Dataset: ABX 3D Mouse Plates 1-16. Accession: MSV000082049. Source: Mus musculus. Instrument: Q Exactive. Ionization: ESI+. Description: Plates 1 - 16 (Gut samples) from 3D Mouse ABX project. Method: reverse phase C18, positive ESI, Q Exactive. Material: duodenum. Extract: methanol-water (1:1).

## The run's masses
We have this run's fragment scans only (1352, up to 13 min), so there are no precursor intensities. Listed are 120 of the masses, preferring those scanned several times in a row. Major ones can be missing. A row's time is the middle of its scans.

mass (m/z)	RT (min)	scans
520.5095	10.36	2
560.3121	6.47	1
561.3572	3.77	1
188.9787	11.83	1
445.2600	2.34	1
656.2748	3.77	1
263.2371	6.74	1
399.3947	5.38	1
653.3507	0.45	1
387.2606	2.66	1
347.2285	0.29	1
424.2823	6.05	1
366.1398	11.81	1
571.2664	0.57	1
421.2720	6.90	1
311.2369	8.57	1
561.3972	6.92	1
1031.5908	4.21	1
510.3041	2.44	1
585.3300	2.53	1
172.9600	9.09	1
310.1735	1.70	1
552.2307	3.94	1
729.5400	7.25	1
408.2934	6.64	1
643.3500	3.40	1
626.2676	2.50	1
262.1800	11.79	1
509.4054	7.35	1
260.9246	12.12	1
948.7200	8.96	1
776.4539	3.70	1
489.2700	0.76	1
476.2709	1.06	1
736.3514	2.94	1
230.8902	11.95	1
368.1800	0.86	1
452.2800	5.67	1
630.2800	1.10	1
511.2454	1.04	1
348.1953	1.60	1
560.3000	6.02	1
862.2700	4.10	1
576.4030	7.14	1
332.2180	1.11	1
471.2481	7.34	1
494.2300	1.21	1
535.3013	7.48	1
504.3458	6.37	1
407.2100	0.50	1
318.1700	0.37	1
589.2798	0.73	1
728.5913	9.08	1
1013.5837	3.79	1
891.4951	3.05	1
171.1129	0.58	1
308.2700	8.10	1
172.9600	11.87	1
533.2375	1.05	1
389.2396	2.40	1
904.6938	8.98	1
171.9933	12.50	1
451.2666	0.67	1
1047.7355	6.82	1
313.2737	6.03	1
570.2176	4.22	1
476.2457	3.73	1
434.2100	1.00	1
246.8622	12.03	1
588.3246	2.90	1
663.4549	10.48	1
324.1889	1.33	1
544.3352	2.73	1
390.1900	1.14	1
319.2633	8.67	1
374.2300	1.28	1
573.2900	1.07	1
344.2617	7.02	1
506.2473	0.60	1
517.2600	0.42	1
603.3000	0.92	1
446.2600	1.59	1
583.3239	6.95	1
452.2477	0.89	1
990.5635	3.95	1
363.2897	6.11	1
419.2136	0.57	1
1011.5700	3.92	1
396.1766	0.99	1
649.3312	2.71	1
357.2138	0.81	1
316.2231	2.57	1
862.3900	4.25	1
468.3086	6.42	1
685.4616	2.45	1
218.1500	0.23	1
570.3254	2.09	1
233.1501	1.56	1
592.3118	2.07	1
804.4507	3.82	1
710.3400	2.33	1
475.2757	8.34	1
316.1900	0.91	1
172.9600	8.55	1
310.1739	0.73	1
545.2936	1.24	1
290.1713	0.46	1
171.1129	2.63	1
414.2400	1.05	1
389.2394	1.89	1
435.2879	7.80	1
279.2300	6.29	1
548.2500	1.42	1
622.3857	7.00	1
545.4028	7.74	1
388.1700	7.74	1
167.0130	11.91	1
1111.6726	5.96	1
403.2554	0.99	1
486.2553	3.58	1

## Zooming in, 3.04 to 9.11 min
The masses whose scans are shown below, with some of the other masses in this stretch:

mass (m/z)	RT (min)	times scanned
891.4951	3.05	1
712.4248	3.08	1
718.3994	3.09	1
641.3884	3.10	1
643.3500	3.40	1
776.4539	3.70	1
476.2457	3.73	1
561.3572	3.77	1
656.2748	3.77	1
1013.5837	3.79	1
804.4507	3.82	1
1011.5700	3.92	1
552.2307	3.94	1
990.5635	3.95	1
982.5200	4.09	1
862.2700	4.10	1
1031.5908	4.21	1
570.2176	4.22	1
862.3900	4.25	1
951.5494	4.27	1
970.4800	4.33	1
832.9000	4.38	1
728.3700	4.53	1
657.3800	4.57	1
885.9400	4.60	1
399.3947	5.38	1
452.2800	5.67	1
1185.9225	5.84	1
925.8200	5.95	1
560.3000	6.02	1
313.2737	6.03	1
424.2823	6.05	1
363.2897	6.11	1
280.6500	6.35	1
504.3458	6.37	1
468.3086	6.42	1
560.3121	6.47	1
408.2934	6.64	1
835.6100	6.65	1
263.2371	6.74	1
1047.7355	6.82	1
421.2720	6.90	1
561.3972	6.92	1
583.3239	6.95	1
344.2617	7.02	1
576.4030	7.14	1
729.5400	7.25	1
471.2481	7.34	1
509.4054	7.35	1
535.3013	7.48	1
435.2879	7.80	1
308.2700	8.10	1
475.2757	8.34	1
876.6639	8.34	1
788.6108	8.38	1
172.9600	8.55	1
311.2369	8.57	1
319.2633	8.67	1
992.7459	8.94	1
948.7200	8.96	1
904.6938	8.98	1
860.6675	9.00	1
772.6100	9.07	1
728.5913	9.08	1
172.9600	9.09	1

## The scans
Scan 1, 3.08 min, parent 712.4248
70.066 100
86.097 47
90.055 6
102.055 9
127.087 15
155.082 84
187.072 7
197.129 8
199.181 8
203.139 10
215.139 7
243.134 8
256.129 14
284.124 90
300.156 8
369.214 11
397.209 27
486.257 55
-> Ion C33H58N7O10+, likely [M+H]+ of C33H57N7O10; structure open. Confidence 0.86.
Annotated peaks: 70.066 = C4H8N+ | 86.097 = C5H12N+ | 90.055 = C3H8NO2+ | 102.055 = C4H8NO2+ | 127.087 = C6H11N2O+ | 155.082 = C7H11N2O2+ | 187.072 = C7H11N2O4+ | 197.129 = C10H17N2O2+ | 199.181 = C11H23N2O+ | 203.139 = C9H19N2O3+ | 215.139 = C10H19N2O3+ | 243.134 = C11H19N2O4+ | 256.129 = C11H18N3O4+ | 284.124 = C12H18N3O5+ | 300.156 = C13H22N3O5+ | 486.257 = C21H36N5O8+

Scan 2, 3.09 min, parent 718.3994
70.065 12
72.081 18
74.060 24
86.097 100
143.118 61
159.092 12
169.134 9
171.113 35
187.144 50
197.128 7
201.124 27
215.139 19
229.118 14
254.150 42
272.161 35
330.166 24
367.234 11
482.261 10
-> Tentative composition C31H56N7O12+. Confidence 0.58.
Annotated peaks: 70.065 = C4H8N+ | 72.081 = C4H10N+ | 74.060 = C3H8NO+ | 86.097 = C5H12N+ | 143.118 = C7H15N2O+ | 159.092 = C10H11N2+ | 169.134 = C9H17N2O+ | 171.113 = C8H15N2O2+ | 187.144 = C9H19N2O2+ | 197.128 = C10H17N2O2+ | 201.124 = C9H17N2O3+ | 215.139 = C10H19N2O3+ | 229.118 = C10H17N2O4+ | 254.150 = C12H20N3O3+ | 272.161 = C12H22N3O4+ | 330.166 = C14H24N3O6+

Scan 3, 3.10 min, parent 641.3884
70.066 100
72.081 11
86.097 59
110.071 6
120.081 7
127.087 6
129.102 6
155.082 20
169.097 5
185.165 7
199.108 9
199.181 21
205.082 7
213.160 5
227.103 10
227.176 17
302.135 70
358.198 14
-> Tentative composition C30H53N6O9+. Confidence 0.69. Class: Polypeptides.
Annotated peaks: 70.066 = C4H8N+ | 72.081 = C4H10N+ | 86.097 = C5H12N+ | 110.071 = C5H8N3+ | 120.081 = C8H10N+ | 127.087 = C6H11N2O+ | 155.082 = C7H11N2O2+ | 169.097 = C8H13N2O2+ | 185.165 = C10H21N2O+ | 199.108 = C9H15N2O3+ | 199.181 = C11H23N2O+ | 205.082 = C7H13N2O5+ | 213.160 = C11H21N2O2+ | 227.103 = C10H15N2O4+ | 227.176 = C12H23N2O2+ | 302.135 = C12H20N3O6+ | 358.198 = C16H28N3O6+

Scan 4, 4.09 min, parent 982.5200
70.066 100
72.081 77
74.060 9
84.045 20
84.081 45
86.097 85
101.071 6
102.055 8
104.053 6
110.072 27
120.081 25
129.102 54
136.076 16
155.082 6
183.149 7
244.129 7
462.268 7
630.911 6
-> Tentative composition C55H68N9O8+. Confidence 0.54.
Annotated peaks: 70.066 = C4H8N+ | 72.081 = C4H10N+ | 74.060 = C3H8NO+ | 84.045 = C4H6NO+ | 84.081 = C5H10N+ | 86.097 = C5H12N+ | 101.071 = C4H9N2O+ | 102.055 = C4H8NO2+ | 110.072 = C5H8N3+ | 120.081 = C8H10N+ | 136.076 = C8H10NO+ | 155.082 = C7H11N2O2+ | 183.149 = C10H19N2O+ | 244.129 = C10H18N3O4+

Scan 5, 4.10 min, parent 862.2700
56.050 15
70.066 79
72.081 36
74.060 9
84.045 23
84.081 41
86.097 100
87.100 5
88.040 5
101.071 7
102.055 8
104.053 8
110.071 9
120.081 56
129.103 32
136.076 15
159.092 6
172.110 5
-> Fragments with one fitting formula: 159.092 C10H11N2+, 136.076 C8H10NO+, 120.081 C8H10N+, 110.071 C5H8N3+, 102.055 C4H8NO2+, 101.071 C4H9N2O+, 88.040 C3H6NO2+, 86.097 C5H12N+, 84.081 C5H10N+, 84.045 C4H6NO+, 74.060 C3H8NO+, 72.081 C4H10N+, 70.066 C4H8N+, 56.050 C3H6N+. Often a marker: 136.076 (tyrosine immonium), 120.081 (phenylalanine immonium), 86.097 (leucine or isoleucine immonium); isomers are possible.

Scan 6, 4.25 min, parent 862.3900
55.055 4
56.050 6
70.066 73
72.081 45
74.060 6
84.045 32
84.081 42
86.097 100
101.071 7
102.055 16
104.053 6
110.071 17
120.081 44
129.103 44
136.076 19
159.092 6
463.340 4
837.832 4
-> Fragments with one fitting formula: 159.092 C10H11N2+, 136.076 C8H10NO+, 120.081 C8H10N+, 110.071 C5H8N3+, 102.055 C4H8NO2+, 101.071 C4H9N2O+, 86.097 C5H12N+, 84.081 C5H10N+, 84.045 C4H6NO+, 74.060 C3H8NO+, 72.081 C4H10N+, 70.066 C4H8N+, 56.050 C3H6N+. Often a marker: 136.076 (tyrosine immonium), 120.081 (phenylalanine immonium), 110.071 (histidine immonium); isomers are possible.

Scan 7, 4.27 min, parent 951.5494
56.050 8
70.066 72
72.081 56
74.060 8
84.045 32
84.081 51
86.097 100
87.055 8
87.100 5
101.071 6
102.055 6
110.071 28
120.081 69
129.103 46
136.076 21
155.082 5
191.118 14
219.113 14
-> Fragments with one fitting formula: 136.076 C8H10NO+, 120.081 C8H10N+, 110.071 C5H8N3+, 102.055 C4H8NO2+, 101.071 C4H9N2O+, 87.055 C3H7N2O+, 86.097 C5H12N+, 84.081 C5H10N+, 84.045 C4H6NO+, 74.060 C3H8NO+, 72.081 C4H10N+, 70.066 C4H8N+, 56.050 C3H6N+. Often a marker: 136.076 (tyrosine immonium), 120.081 (phenylalanine immonium), 110.071 (histidine immonium); isomers are possible.

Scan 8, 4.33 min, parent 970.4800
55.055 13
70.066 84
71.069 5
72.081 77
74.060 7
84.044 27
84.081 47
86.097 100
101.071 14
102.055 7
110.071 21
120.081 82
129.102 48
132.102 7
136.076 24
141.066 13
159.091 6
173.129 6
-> Fragments with one fitting formula: 173.129 C8H17N2O2+, 159.091 C10H11N2+, 141.066 C6H9N2O2+, 132.102 C6H14NO2+, 120.081 C8H10N+, 110.071 C5H8N3+, 102.055 C4H8NO2+, 101.071 C4H9N2O+, 86.097 C5H12N+, 84.081 C5H10N+, 84.044 C4H6NO+, 74.060 C3H8NO+, 72.081 C4H10N+, 70.066 C4H8N+, 55.055 C4H7+. Often a marker: 120.081 (phenylalanine immonium), 110.071 (histidine immonium), 86.097 (leucine or isoleucine immonium); isomers are possible.

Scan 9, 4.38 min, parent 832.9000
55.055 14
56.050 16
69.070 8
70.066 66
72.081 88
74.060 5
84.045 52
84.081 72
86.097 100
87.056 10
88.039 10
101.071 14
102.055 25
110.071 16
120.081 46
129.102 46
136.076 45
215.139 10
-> Fragments with one fitting formula: 136.076 C8H10NO+, 120.081 C8H10N+, 110.071 C5H8N3+, 102.055 C4H8NO2+, 101.071 C4H9N2O+, 88.039 C3H6NO2+, 87.056 C3H7N2O+, 86.097 C5H12N+, 84.081 C5H10N+, 84.045 C4H6NO+, 72.081 C4H10N+, 70.066 C4H8N+, 69.070 C5H9+, 56.050 C3H6N+, 55.055 C4H7+. Often a marker: 136.076 (tyrosine immonium), 120.081 (phenylalanine immonium), 110.071 (histidine immonium); isomers are possible.

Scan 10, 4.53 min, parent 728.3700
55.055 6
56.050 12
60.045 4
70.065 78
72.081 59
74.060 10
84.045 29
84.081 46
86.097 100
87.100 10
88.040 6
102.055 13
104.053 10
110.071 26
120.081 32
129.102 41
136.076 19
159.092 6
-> Fragments with one fitting formula: 159.092 C10H11N2+, 136.076 C8H10NO+, 120.081 C8H10N+, 110.071 C5H8N3+, 102.055 C4H8NO2+, 88.040 C3H6NO2+, 86.097 C5H12N+, 84.081 C5H10N+, 84.045 C4H6NO+, 74.060 C3H8NO+, 72.081 C4H10N+, 70.065 C4H8N+, 56.050 C3H6N+, 55.055 C4H7+. Often a marker: 136.076 (tyrosine immonium), 120.081 (phenylalanine immonium), 110.071 (histidine immonium); isomers are possible. Formula candidates: C45H50N3O6+ 0.13.

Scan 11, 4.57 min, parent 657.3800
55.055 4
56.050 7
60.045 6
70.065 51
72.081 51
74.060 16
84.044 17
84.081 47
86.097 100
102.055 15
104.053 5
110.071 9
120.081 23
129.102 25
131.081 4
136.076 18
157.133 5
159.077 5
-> Fragments with one fitting formula: 136.076 C8H10NO+, 120.081 C8H10N+, 110.071 C5H8N3+, 102.055 C4H8NO2+, 86.097 C5H12N+, 84.081 C5H10N+, 84.044 C4H6NO+, 74.060 C3H8NO+, 72.081 C4H10N+, 70.065 C4H8N+, 60.045 C2H6NO+, 56.050 C3H6N+. Often a marker: 136.076 (tyrosine immonium), 120.081 (phenylalanine immonium), 86.097 (leucine or isoleucine immonium); isomers are possible. Formula candidates: C29H57N2O14+ 0.35.

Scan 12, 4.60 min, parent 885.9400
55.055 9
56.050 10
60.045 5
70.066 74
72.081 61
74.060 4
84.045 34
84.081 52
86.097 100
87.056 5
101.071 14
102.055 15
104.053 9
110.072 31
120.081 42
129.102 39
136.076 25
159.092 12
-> Fragments with one fitting formula: 159.092 C10H11N2+, 136.076 C8H10NO+, 120.081 C8H10N+, 110.072 C5H8N3+, 102.055 C4H8NO2+, 101.071 C4H9N2O+, 87.056 C3H7N2O+, 86.097 C5H12N+, 84.081 C5H10N+, 84.045 C4H6NO+, 72.081 C4H10N+, 70.066 C4H8N+, 60.045 C2H6NO+, 56.050 C3H6N+, 55.055 C4H7+. Often a marker: 136.076 (tyrosine immonium), 120.081 (phenylalanine immonium), 110.072 (histidine immonium); isomers are possible.

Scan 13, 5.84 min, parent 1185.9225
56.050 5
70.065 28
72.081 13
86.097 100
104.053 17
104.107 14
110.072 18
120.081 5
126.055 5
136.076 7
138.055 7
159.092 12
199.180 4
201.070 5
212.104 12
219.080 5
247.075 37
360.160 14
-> Fragments with one fitting formula: 159.092 C10H11N2+, 138.055 C7H8NO2+, 136.076 C8H10NO+, 126.055 C6H8NO2+, 120.081 C8H10N+, 110.072 C5H8N3+, 104.107 C5H14NO+, 86.097 C5H12N+, 72.081 C4H10N+, 70.065 C4H8N+. Often a marker: 110.072 (histidine immonium), 86.097 (leucine or isoleucine immonium), 70.065 (proline immonium); isomers are possible.

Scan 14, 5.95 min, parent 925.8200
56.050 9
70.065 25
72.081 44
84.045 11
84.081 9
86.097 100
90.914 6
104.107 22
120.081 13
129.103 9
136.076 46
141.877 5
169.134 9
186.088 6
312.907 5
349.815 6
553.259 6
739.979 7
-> Fragments with one fitting formula: 169.134 C9H17N2O+, 136.076 C8H10NO+, 120.081 C8H10N+, 104.107 C5H14NO+, 86.097 C5H12N+, 84.081 C5H10N+, 84.045 C4H6NO+, 72.081 C4H10N+, 70.065 C4H8N+, 56.050 C3H6N+. Often a marker: 136.076 (tyrosine immonium), 104.107 (choline), 86.097 (leucine or isoleucine immonium); isomers are possible.

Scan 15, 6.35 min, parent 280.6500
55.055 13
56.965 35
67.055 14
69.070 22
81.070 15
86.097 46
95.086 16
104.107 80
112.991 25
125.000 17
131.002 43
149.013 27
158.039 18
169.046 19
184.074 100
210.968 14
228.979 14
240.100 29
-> Fragments with one fitting formula: 69.070 C5H9+, 67.055 C5H7+, 55.055 C4H7+.

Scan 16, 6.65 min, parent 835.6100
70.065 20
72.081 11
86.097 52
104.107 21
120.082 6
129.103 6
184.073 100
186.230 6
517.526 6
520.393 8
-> Fragments with one fitting formula: 120.082 C8H10N+, 104.107 C5H14NO+, 86.097 C5H12N+, 72.081 C4H10N+, 70.065 C4H8N+. Often a marker: 104.107 (choline), 70.065 (proline immonium); isomers are possible.

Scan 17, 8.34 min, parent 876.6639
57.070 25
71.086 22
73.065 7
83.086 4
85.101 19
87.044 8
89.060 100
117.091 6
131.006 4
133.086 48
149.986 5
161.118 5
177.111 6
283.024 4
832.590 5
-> [M+NH4]+ of C44H90O15; a weak lead is CCCCCCCCCCCCCCCCOCCOCCOCCOCCOCCOCCOCCOCCOCCOCCOCCOCCOCCOCCO or something close to it. Confidence 0.59. Class: Organooxygen compounds.
Annotated peaks: 57.070 = C4H9+ | 71.086 = C5H11+ | 73.065 = C4H9O+ | 83.086 = C6H11+ | 85.101 = C6H13+ | 87.044 = C4H7O2+ | 89.060 = C4H9O2+ | 117.091 = C6H13O2+ | 133.086 = C6H13O3+ | 161.118 = C8H17O3+

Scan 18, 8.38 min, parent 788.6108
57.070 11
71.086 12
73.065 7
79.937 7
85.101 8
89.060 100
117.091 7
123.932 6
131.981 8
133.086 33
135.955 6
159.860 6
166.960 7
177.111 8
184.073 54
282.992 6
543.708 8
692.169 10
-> Fragments with one fitting formula: 133.086 C6H13O3+, 89.060 C4H9O2+, 85.101 C6H13+, 73.065 C4H9O+, 71.086 C5H11+, 57.070 C4H9+. Often a marker: 133.086 (polyethylene glycol unit), 89.060 (polyethylene glycol unit); isomers are possible.

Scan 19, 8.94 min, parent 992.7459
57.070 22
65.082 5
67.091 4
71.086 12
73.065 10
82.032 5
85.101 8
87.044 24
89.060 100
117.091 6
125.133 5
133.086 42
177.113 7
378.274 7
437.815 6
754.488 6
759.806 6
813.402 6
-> [M+NH4]+ of C50H102O17; a weak lead is CCCCCCCCCCCCCCCCCCOCCOCCOCCOCCOCCOCCOCCOCCOCCOCCOCCOCCOCCOCCOCCOCCO or something close to it. Confidence 0.52.
Ranked candidates for C50H102O17 [M+NH4]+: CCCCCCCCCCCCCCCCCCOCCOCCOCCOCCOCCOCCOCCOCCOCCOCCOCCOCCOCCOCCOCCOCCO (0.40) | CC(C)CCCCCCCCCCCCCCCOCCOCCOCCOCCOCCOCCOCCOCCOCCOCCOCCOCCOCCOCCOCCOCCO (0.07) | not listed (0.53)
Annotated peaks: 57.070 = C4H9+ | 71.086 = C5H11+ | 73.065 = C4H9O+ | 85.101 = C6H13+ | 87.044 = C4H7O2+ | 89.060 = C4H9O2+ | 117.091 = C6H13O2+ | 125.133 = C9H17+ | 133.086 = C6H13O3+ | 177.113 = C8H17O4+

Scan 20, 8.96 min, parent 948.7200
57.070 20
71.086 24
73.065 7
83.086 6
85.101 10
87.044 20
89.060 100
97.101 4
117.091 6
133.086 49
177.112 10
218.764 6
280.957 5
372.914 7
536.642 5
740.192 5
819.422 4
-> Ion C48H102NO16+, likely [M+NH4]+ of C48H98O16; structure open. Confidence 0.79. Class: Organooxygen compounds.
Ranked candidates for C48H98O16 [M+NH4]+: CCCCCCCCCCCCCCCCCCOCCOCCOCCOCCOCCOCCOCCOCCOCCOCCOCCOCCOCCOCCOCCO (0.48) | not listed (0.52)
Annotated peaks: 57.070 = C4H9+ | 71.086 = C5H11+ | 73.065 = C4H9O+ | 83.086 = C6H11+ | 85.101 = C6H13+ | 87.044 = C4H7O2+ | 89.060 = C4H9O2+ | 97.101 = C7H13+ | 117.091 = C6H13O2+ | 133.086 = C6H13O3+ | 177.112 = C8H17O4+

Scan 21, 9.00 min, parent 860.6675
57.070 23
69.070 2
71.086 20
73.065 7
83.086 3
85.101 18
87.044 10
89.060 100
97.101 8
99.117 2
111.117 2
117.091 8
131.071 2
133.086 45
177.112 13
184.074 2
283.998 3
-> [M+NH4]+ of C44H90O14; a weak lead is CCCCCCCCCCCCCCCCCCOCCOCCOCCOCCOCCOCCOCCOCCOCCOCCOCCOCCOCCO or something close to it. Confidence 0.58. Class: Organooxygen compounds.
Annotated peaks: 57.070 = C4H9+ | 71.086 = C5H11+ | 73.065 = C4H9O+ | 85.101 = C6H13+ | 87.044 = C4H7O2+ | 89.060 = C4H9O2+ | 97.101 = C7H13+ | 117.091 = C6H13O2+ | 133.086 = C6H13O3+ | 177.112 = C8H17O4+

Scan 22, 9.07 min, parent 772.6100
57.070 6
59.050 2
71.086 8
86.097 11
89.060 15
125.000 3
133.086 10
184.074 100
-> Fragments with one fitting formula: 89.060 C4H9O2+, 86.097 C5H12N+, 71.086 C5H11+, 57.070 C4H9+. Often a marker: 89.060 (polyethylene glycol unit); isomers are possible.

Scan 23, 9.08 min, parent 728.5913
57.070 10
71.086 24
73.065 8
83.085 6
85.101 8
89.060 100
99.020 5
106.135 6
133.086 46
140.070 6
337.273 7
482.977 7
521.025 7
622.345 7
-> [M+NH4]+ of C38H78O11; a weak lead is CCCCCCCCCCCCCCCCCCOCCOCCOCCOCCOCCOCCOCCOCCOCCOCCO or something close to it. Confidence 0.66. Class: Organooxygen compounds.
Annotated peaks: 57.070 = C4H9+ | 71.086 = C5H11+ | 73.065 = C4H9O+ | 83.085 = C6H11+ | 85.101 = C6H13+ | 337.273 = C21H37O3+

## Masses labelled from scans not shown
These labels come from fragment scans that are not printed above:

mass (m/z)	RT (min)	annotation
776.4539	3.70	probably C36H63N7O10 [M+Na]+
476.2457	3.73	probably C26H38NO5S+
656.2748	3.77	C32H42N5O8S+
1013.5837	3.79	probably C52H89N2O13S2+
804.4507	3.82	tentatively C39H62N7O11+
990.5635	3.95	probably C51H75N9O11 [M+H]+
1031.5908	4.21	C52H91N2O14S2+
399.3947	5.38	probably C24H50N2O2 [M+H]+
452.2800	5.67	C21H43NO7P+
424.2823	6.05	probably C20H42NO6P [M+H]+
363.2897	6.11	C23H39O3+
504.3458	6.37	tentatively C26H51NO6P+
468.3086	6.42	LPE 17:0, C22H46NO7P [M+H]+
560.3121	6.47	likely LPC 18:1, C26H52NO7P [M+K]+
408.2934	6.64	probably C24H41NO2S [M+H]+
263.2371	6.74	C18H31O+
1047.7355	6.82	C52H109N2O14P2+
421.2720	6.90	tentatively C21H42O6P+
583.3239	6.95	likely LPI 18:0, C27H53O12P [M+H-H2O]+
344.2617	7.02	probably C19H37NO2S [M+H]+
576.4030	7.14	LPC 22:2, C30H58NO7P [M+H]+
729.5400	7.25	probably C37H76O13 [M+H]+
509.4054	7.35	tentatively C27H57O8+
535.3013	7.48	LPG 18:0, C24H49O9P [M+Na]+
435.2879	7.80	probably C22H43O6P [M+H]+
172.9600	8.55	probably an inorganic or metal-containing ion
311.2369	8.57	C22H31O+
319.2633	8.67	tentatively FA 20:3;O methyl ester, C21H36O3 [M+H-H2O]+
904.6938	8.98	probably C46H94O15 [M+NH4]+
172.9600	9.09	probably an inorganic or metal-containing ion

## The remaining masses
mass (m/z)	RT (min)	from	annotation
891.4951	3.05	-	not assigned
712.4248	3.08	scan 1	probably C33H57N7O10 [M+H]+
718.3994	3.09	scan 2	tentatively C31H56N7O12+
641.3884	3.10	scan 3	tentatively C30H53N6O9+
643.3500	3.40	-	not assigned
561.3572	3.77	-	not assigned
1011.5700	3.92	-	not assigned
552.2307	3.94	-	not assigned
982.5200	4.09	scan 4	tentatively C55H68N9O8+
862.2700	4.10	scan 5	not assigned
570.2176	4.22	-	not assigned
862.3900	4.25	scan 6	not assigned
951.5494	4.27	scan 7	not assigned
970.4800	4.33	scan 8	not assigned
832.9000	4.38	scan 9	not assigned
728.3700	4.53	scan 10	not assigned
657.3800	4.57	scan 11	not assigned
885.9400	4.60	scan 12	not assigned
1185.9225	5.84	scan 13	not assigned
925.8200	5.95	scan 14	not assigned
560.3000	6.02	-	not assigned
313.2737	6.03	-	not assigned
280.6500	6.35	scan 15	not assigned
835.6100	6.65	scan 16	not assigned
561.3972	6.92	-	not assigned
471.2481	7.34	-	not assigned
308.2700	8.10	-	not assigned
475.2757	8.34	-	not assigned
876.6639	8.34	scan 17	tentatively CCCCCCCCCCCCCCCCOCCOCCOCCOCCOCCOCCOCCOCCOCCOCCOCCOCCOCCOCCO or an isomer, C44H90O15 [M+NH4]+, usually a lab contaminant
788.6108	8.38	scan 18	not assigned
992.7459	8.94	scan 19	tentatively CCCCCCCCCCCCCCCCCCOCCOCCOCCOCCOCCOCCOCCOCCOCCOCCOCCOCCOCCOCCOCCOCCO or an isomer, C50H102O17 [M+NH4]+, usually a lab contaminant
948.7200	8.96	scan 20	probably C48H98O16 [M+NH4]+
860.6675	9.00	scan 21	tentatively CCCCCCCCCCCCCCCCCCOCCOCCOCCOCCOCCOCCOCCOCCOCCOCCOCCOCCOCCO or an isomer, C44H90O14 [M+NH4]+, usually a lab contaminant
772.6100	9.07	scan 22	not assigned
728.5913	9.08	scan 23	tentatively CCCCCCCCCCCCCCCCCCOCCOCCOCCOCCOCCOCCOCCOCCOCCOCCO or an isomer, C38H78O11 [M+NH4]+, usually a lab contaminant